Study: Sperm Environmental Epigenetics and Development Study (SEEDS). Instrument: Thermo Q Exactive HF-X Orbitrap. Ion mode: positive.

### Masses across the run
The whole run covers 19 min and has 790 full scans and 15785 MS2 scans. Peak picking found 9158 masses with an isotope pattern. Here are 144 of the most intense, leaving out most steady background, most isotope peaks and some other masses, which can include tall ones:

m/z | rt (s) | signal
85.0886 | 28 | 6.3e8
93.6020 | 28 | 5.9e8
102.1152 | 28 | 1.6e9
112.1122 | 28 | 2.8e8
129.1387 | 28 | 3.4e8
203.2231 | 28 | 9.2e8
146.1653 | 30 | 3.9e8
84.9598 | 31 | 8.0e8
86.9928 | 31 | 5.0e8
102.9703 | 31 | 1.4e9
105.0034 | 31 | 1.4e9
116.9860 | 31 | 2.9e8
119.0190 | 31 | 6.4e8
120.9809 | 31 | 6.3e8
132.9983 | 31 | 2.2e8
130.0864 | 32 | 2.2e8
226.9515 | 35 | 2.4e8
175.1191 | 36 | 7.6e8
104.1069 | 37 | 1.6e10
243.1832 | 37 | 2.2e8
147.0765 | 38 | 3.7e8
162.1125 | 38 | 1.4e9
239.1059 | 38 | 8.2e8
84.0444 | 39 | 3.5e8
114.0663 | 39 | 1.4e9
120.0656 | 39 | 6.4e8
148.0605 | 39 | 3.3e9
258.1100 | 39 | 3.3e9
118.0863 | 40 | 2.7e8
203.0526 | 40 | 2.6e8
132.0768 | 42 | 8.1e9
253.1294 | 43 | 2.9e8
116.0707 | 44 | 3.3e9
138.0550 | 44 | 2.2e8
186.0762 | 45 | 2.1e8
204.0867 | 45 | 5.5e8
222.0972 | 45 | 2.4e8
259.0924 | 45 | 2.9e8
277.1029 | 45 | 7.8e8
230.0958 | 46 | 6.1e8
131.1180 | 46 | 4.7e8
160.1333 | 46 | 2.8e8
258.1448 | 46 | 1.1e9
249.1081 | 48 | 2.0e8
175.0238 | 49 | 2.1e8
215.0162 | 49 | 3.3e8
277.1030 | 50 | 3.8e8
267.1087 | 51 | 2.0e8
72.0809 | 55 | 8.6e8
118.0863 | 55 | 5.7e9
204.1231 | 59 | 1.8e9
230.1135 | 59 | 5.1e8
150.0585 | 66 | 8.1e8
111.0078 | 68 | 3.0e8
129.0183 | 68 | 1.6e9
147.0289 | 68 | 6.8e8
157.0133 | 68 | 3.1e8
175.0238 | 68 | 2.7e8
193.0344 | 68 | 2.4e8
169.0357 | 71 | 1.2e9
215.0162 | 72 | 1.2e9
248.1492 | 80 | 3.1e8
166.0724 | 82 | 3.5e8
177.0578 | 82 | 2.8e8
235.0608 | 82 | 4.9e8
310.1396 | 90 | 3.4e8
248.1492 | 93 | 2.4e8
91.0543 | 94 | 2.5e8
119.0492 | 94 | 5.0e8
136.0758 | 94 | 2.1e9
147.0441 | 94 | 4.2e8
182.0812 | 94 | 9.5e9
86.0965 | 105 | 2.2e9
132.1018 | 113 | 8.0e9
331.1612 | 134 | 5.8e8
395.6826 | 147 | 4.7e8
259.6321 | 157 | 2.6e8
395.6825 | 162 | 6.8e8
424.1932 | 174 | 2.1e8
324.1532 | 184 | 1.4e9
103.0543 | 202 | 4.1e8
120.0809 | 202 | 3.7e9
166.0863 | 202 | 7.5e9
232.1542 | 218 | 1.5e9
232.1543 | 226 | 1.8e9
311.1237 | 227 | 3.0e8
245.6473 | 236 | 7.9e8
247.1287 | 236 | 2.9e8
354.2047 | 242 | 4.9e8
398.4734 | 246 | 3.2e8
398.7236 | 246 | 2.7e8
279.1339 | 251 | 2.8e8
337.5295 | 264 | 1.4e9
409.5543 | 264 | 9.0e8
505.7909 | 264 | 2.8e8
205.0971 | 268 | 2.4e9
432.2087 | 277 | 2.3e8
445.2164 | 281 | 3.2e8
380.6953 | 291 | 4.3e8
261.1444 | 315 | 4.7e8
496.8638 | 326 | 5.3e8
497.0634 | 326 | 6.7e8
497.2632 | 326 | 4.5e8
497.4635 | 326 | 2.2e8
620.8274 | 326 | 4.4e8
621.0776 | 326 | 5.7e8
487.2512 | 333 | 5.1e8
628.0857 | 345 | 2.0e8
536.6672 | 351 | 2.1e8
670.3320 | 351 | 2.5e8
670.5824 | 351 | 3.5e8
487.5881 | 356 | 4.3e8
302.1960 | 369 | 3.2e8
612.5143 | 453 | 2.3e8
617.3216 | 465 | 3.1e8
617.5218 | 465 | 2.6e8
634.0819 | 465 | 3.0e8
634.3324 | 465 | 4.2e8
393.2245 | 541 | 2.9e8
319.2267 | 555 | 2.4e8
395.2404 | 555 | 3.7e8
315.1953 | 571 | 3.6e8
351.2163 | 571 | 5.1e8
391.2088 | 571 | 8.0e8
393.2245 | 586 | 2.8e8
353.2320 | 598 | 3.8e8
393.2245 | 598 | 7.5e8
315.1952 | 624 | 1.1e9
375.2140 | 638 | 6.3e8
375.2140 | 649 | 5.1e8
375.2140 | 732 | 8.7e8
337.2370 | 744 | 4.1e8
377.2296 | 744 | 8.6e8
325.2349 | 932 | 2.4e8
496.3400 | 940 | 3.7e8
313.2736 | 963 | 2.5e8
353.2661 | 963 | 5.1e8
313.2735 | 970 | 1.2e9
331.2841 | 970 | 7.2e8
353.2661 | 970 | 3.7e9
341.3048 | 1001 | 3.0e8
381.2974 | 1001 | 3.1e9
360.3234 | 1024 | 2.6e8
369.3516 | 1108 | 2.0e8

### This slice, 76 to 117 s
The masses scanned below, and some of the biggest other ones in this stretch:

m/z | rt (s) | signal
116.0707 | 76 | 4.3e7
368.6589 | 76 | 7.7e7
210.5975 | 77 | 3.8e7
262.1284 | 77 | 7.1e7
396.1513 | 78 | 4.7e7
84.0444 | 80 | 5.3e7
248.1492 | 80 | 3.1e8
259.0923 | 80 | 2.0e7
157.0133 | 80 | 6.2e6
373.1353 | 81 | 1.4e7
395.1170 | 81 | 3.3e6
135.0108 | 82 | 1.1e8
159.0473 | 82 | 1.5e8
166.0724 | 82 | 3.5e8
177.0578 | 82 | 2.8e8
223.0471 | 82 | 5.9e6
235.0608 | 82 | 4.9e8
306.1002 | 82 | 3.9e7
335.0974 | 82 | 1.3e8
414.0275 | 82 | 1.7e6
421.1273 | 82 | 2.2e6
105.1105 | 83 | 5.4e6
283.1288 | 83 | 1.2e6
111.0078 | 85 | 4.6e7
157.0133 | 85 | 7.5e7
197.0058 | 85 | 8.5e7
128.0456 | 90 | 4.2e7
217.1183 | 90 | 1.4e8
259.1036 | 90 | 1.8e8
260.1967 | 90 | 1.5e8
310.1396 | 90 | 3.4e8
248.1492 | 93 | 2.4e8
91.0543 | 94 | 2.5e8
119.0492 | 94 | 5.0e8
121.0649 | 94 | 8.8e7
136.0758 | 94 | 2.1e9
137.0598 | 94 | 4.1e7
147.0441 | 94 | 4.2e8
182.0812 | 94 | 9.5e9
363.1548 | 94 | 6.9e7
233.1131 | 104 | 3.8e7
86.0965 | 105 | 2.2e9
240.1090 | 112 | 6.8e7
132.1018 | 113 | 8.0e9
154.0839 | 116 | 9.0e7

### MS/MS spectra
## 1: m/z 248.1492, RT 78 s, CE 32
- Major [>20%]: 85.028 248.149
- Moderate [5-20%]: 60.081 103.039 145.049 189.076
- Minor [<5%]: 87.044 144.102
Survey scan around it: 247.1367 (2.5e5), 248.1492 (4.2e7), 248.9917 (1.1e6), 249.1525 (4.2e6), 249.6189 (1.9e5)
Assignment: [M+H]+ of CAR 4:0;O, C11H21NO5; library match, given at the level the spectrum supports. Only the carbons, unsaturation and extra oxygens of the chain are known.
Peak assignments:
  60.081 C3H10N+ (C8H12O5 lost)
  85.028 C4H5O2+ (C7H17NO3 lost)
  103.039 C4H7O3+ (C7H15NO2 lost)
  144.102 C7H14NO2+ (C4H8O3 lost)
  189.076 C8H13O5+ (C3H9N lost)
  248.149 C11H22NO5+ (precursor)

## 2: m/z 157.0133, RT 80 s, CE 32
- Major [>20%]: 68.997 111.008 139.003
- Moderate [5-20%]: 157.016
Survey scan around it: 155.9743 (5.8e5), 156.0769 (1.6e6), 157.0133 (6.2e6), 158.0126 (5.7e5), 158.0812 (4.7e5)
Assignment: [M+H-H2O]+, C6H6O6, O=C(O)C=C(CC(=O)O)C(=O)O, Aconitic acid [level 2] No standard was run, so an isomer is possible.
Peak assignments:
  68.997 C3HO2+ (C3H4O3 lost)
  111.008 C5H3O3+ (CH2O2 lost)

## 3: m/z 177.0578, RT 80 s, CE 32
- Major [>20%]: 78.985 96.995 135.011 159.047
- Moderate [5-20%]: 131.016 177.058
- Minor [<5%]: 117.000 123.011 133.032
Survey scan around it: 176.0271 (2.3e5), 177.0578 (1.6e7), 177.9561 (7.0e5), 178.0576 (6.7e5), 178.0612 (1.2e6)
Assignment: Ion formula probably C7H13O3S+.
Peak assignments:
  78.985 CH3O2S+ (C6H10O lost)
  96.995 CH5O3S+ (C6H8 lost)
  117.000 C4H5O2S+ (C3H8O lost)
  123.011 C3H7O3S+ (C4H6 lost)
  131.016 C5H7O2S+ (C2H6O lost)
  133.032 C5H9O2S+ (C2H4O lost)
  135.011 C4H7O3S+ (C3H6 lost)
  159.047 C7H11O2S+ (H2O lost)
  177.058 C7H13O3S+ (precursor)

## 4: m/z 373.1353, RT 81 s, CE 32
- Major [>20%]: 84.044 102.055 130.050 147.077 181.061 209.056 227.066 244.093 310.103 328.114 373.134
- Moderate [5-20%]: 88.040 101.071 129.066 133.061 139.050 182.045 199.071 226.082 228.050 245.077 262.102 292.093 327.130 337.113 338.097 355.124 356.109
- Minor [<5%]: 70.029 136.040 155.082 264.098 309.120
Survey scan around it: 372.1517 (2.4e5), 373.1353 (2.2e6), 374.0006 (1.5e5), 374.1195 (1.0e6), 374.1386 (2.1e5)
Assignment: Likely formula C14H20N4O8 ([M+H]+, ion C14H21N4O8+).
Candidates, with the chance of each:
  NC(=O)CCC(NC(=O)C(CC(=O)O)NC(=O)C1CCC(=O)N1)C(=O)O as [M+H]+ (in silico): 0.08
  Glu-Asp-Gln, NC(=O)CCC(NC(=O)C(CC(=O)O)NC(=O)C(N)CCC(=O)O)C(=O)O as [M+H-H2O]+: 0.06
  not listed: 0.86
Peak assignments:
  70.029 C3H4NO+
  84.044 C4H6NO+
  88.040 C3H6NO2+
  101.071 C4H9N2O+
  102.055 C4H8NO2+
  129.066 C5H9N2O2+
  130.050 C5H8NO3+
  133.061 C4H9N2O3+
  136.040 C7H6NO2+
  139.050 C6H7N2O2+
  147.077 C5H11N2O3+
  155.082 C7H11N2O2+
  181.061 C8H9N2O3+ (C6H12N2O5 lost)
  182.045 C8H8NO4+ (C6H13N3O4 lost)
  199.071 C8H11N2O4+ (C6H10N2O4 lost)
  209.056 C9H9N2O4+ (C5H12N2O4 lost)
  226.082 C9H12N3O4+ (C5H9NO4 lost)
  227.066 C9H11N2O5+ (C5H10N2O3 lost)
  228.050 C9H10NO6+ (C5H11N3O2 lost)
  244.093 C9H14N3O5+ (C5H7NO3 lost)
  245.077 C9H13N2O6+ (C5H8N2O2 lost)
  264.098 C12H14N3O4+ (C2H7NO4 lost)
  292.093 C13H14N3O5+
  309.120 C13H17N4O5+ (CH2O2 + H2O lost)
  310.103 C13H16N3O6+ (CH5NO2 lost)
  327.130 C13H19N4O6+ (CH2O2 lost)
  328.114 C13H18N3O7+ (CH3NO lost)
  337.113 C14H17N4O6+ (2 H2O lost)
  355.124 C14H19N4O7+ (H2O lost)
  356.109 C14H18N3O8+ (NH3 lost)
  373.134 C14H21N4O8+ (precursor)

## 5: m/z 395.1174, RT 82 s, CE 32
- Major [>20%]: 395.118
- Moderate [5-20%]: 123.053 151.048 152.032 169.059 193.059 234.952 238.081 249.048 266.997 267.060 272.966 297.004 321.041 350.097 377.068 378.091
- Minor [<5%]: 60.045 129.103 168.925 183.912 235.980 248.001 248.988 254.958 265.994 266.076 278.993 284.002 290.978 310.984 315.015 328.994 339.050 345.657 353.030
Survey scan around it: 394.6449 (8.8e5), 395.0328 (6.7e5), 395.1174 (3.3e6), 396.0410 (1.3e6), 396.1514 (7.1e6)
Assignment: Appears at about the same time as scan 4, and together they fit one molecule, C14H20N4O8, as [M+H]+ there and [M+Na]+ here. So this ion is probably C14H20N4NaO8+.
Peak assignments:
  60.045 C2H6NO+
  123.053 C4H8N2NaO+
  129.103 C6H13N2O+
  151.048 C5H8N2NaO2+
  152.032 C5H7NNaO3+
  169.059 C5H10N2NaO3+
  193.059 C7H10N2NaO3+
  238.081 C8H13N3NaO4+ (C6H7NO4 lost)
  249.048 C9H10N2NaO5+ (C5H10N2O3 lost)
  266.076 C11H15NaO6+•
  266.997 C6H4N4NaO7+ (C8H16O lost)
  267.060 C9H12N2NaO6+ (C5H8N2O2 lost)
  350.097 C13H17N3NaO7+ (CH3NO lost)
  378.091 C14H17N3NaO8+ (NH3 lost)
  395.118 C14H20N4NaO8+ (precursor)

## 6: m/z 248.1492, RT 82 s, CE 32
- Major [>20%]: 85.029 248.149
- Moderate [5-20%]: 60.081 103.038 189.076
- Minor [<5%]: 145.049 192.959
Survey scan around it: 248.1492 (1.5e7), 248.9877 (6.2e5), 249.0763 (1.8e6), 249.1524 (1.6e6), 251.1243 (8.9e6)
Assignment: Lipid: CAR 4:0;O (C11H21NO5, [M+H]+).
Peak assignments:
  60.081 C3H10N+ (C8H12O5 lost)
  85.029 C4H5O2+ (C7H17NO3 lost)
  103.038 C4H7O3+ (C7H15NO2 lost)
  145.049 C6H9O4+ (C5H13NO lost)
  189.076 C8H13O5+ (C3H9N lost)
  248.149 C11H22NO5+ (precursor)

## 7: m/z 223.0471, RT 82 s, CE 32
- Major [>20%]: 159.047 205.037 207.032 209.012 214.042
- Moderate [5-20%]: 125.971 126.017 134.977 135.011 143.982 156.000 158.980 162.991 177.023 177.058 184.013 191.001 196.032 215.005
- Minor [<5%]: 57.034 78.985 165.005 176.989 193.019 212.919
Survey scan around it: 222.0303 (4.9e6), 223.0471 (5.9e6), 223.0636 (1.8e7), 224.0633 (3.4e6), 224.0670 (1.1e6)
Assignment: Likely metal adduct ion. The spectrum may be mixed.

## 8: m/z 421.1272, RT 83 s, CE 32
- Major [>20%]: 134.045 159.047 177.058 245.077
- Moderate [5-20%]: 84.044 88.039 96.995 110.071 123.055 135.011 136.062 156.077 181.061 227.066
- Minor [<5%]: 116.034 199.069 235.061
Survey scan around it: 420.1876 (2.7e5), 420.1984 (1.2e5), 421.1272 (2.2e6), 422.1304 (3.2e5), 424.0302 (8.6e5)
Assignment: Low-mass fragments fit 156.077 C6H10N3O2+, 136.062 C5H6N5+, 123.055 C6H7N2O+, 88.039 C3H6NO2+, 84.044 C4H6NO+. Commonly read as 84.044 (glutamate or glutamine fragment), though other structures fit. Ranked ion formulas (unconfirmed): C16H25N2O9S+ 0.30.

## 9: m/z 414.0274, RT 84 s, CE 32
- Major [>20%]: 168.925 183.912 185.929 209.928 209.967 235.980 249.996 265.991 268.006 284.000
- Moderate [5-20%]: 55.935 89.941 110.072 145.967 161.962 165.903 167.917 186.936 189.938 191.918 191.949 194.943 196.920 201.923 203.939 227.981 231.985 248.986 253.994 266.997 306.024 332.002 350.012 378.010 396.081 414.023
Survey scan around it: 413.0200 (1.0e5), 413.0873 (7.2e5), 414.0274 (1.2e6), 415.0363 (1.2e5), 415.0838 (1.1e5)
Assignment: Probably not a sample metabolite as such: iron adduct ion, FeC15H19N2O6Cl+.

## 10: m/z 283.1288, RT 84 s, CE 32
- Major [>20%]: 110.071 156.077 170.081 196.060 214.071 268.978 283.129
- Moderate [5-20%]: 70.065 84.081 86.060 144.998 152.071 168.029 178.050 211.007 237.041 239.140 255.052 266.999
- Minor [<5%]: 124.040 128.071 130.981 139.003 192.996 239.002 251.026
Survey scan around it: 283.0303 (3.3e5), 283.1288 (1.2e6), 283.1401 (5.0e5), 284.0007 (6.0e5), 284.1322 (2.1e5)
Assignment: Likely formula C13H18N2O5 ([M+H]+, ion C13H19N2O5+). This scan alone may not settle the call.
Candidates for C13H18N2O5 [M+H]+, with the chance of each:
  tyrosylthreonine, CC(O)C(NC(=O)C(N)Cc1ccc(O)cc1)C(=O)O: 0.44
  not listed: 0.56
Peak assignments:
  70.065 C4H8N+
  84.081 C5H10N+ (C8H9NO5 lost)
  86.060 C4H8NO+ (C9H11NO4 lost)
  124.040 C6H6NO2+ (C7H13NO3 lost)
  128.071 C6H10NO2+ (C7H9NO3 lost)
  152.071 C8H10NO2+ (C5H9NO3 lost)
  168.029 C7H6NO4+ (C6H13NO lost)
  170.081 C8H12NO3+ (C5H7NO2 lost)
  178.050 C9H8NO3+ (C4H11NO2 lost)
  196.060 C9H10NO4+ (C4H9NO lost)
  214.071 C9H12NO5+ (C4H7N lost)
  239.140 C12H19N2O3+ (CO2 lost)
  283.129 C13H19N2O5+ (precursor)

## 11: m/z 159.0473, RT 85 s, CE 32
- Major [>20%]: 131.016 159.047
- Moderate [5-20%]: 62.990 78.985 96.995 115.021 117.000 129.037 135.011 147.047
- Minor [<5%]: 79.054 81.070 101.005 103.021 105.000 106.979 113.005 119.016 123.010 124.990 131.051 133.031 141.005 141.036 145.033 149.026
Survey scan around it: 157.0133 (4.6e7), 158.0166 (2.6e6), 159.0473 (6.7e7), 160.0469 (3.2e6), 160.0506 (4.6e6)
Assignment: Appears at about the same time as scan 3, which has this ion among its fragments, so it may be a piece formed before the scan. Without that clue: Ion formula probably C7H11O2S+. Another ion of the same compound would help confirm this.
Peak assignments:
  62.990 CH3OS+ (C6H8O lost)
  78.985 CH3O2S+ (C6H8 lost)
  79.054 C6H7+ (CH4O2S lost)
  81.070 C6H9+ (CH2O2S lost)
  101.005 C4H5OS+ (C3H6O lost)
  103.021 C4H7OS+ (C3H4O lost)
  105.000 C3H5O2S+ (C4H6 lost)
  113.005 C5H5OS+ (C2H6O lost)
  115.021 C5H7OS+ (C2H4O lost)
  117.000 C4H5O2S+ (C3H6 lost)
  119.016 C4H7O2S+ (C3H4 lost)
  129.037 C6H9OS+ (CH2O lost)
  131.016 C5H7O2S+ (C2H4 lost)
  141.036 C7H9OS+ (H2O lost)
  159.047 C7H11O2S+ (precursor)

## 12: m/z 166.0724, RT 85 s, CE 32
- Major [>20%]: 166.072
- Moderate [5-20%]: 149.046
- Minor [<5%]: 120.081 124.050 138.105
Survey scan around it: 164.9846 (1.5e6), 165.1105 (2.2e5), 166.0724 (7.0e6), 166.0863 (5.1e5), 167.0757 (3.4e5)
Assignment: Likely formula C6H7N5O ([M+H]+, ion C6H8N5O+).
Candidates for C6H7N5O [M+H]+, with the chance of each:
  7-MeG, Cn1cnc2nc(N)nc(O)c21: 0.33
  9-Methylguanine, Cn1cnc2c(O)nc(N)nc21: 0.11
  not listed: 0.56
Peak assignments:
  124.050 C5H6N3O+ (CH2N2 lost)
  149.046 C6H5N4O+ (NH3 lost)
  166.072 C6H8N5O+ (precursor)

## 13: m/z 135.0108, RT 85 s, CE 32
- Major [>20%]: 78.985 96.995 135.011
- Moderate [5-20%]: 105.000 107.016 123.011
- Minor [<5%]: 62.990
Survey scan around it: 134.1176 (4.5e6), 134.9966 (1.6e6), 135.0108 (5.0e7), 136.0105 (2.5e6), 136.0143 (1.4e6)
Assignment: Appears at about the same time as scan 3, whose fragments include this mass, so it may be a piece broken off in the ion source. From this scan alone: Ion formula probably C4H7O3S+.
Peak assignments:
  62.990 CH3OS+ (C3H4O2 lost)
  78.985 CH3O2S+ (C3H4O lost)
  96.995 CH5O3S+ (C3H2 lost)
  105.000 C3H5O2S+ (CH2O lost)
  107.016 C3H7O2S+ (CO lost)
  135.011 C4H7O3S+ (precursor)

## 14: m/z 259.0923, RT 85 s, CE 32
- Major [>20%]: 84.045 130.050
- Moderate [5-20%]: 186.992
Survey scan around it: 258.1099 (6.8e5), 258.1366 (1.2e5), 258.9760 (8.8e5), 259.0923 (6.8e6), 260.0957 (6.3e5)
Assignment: Ion formula C10H15N2O6+; adduct and structure open. Class: Carboxylic acids and derivatives.
Peak assignments:
  84.045 C4H6NO+ (C6H9NO5 lost)
  130.050 C5H8NO3+ (C5H7NO3 lost)

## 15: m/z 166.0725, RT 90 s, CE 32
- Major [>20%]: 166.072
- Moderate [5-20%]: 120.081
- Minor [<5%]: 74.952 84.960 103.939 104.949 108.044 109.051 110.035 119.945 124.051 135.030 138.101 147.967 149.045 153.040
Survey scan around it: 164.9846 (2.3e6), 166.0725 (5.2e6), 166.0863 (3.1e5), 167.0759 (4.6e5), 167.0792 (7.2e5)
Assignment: Likely formula C6H7N5O ([M+H]+, ion C6H8N5O+).

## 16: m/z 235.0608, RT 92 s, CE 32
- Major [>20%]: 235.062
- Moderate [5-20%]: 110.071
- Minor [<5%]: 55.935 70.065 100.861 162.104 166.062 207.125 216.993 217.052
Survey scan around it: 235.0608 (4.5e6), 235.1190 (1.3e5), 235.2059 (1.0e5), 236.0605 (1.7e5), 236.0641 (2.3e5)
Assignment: Neutral losses: H2O to 217.052. Low-mass fragments fit 110.071 C5H8N3+, 70.065 C4H8N+. Commonly read as 110.071 (histidine immonium), 70.065 (proline immonium), though other structures fit.

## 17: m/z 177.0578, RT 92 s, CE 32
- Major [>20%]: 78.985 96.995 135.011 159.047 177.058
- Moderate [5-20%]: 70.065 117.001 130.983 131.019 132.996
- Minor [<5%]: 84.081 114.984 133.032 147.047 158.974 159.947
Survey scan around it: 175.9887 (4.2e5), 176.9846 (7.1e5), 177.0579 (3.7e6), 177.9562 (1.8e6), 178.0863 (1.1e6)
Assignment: Neutral losses: H2O to 159.047, C3H6 to 135.011.

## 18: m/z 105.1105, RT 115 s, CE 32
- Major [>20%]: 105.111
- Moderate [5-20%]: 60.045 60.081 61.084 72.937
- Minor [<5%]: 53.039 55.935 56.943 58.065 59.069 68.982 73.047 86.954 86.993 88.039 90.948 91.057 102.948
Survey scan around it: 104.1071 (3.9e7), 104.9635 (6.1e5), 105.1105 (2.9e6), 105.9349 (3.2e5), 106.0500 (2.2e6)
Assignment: Unassigned.

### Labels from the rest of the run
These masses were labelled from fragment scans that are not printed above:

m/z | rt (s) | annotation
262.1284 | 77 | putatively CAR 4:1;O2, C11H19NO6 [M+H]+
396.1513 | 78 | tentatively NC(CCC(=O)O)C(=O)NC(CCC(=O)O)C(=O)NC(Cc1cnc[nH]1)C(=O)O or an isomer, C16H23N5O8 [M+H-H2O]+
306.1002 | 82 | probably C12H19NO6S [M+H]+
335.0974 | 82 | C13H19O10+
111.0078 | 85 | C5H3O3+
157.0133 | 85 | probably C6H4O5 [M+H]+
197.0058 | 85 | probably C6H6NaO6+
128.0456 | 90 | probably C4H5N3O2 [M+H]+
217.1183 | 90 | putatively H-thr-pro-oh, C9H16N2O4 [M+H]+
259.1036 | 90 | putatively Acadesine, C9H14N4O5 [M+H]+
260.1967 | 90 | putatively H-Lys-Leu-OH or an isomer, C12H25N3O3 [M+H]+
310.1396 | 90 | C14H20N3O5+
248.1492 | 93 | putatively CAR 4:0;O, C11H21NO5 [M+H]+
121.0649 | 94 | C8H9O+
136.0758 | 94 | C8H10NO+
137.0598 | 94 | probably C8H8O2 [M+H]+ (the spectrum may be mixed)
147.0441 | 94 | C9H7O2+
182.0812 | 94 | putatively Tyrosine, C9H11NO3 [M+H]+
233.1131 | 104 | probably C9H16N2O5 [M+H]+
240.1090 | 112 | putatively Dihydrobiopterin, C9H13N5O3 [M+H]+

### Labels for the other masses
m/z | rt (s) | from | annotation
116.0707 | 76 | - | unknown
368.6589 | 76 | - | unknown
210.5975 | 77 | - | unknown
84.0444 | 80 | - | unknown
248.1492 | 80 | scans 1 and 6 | putatively CAR 4:0;O, C11H21NO5 [M+H]+
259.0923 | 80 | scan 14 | C10H15N2O6+
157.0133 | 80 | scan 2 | putatively Aconitic acid, C6H6O6 [M+H-H2O]+
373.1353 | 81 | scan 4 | probably C14H20N4O8 [M+H]+
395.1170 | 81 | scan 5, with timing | probably [M+Na]+ of the molecule that gives 373.1353 (C14H20N4O8)
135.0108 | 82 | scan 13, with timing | C4H7O3S+, probably an in-source fragment of the molecule that gives 177.0578 (tentatively C7H13O3S+)
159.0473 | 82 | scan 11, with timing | C7H11O2S+, probably an in-source fragment of the molecule that gives 177.0578 (tentatively C7H13O3S+)
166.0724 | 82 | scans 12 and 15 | probably C6H7N5O [M+H]+
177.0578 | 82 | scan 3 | tentatively C7H13O3S+
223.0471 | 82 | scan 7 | probably a metal adduct ion
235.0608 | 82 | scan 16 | unknown
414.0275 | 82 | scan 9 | probably an iron adduct ion
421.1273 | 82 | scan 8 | unknown
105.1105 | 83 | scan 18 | unknown
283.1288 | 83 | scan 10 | probably C13H18N2O5 [M+H]+
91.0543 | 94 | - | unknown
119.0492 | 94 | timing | probably [M+H-H2O]+ of the molecule that gives 137.0598 (C8H8O2)
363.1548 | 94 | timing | probably [2M+H]+ of the molecule that gives 182.0812 (putatively Tyrosine)
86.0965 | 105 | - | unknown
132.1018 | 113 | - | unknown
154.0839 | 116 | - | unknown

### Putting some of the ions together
- At 81 s, 2 masses probably come from one molecule, C14H20N4O8: 373.1353 [M+H]+ and 395.1170 [M+Na]+.
- At 94 s, 2 masses probably come from one molecule, putatively Tyrosine (C9H11NO3): 182.0812 [M+H]+ and 363.1548 [2M+H]+.
- At 94 s, 2 masses probably come from one molecule, C8H8O2: 137.0598 [M+H]+ and 119.0492 [M+H-H2O]+.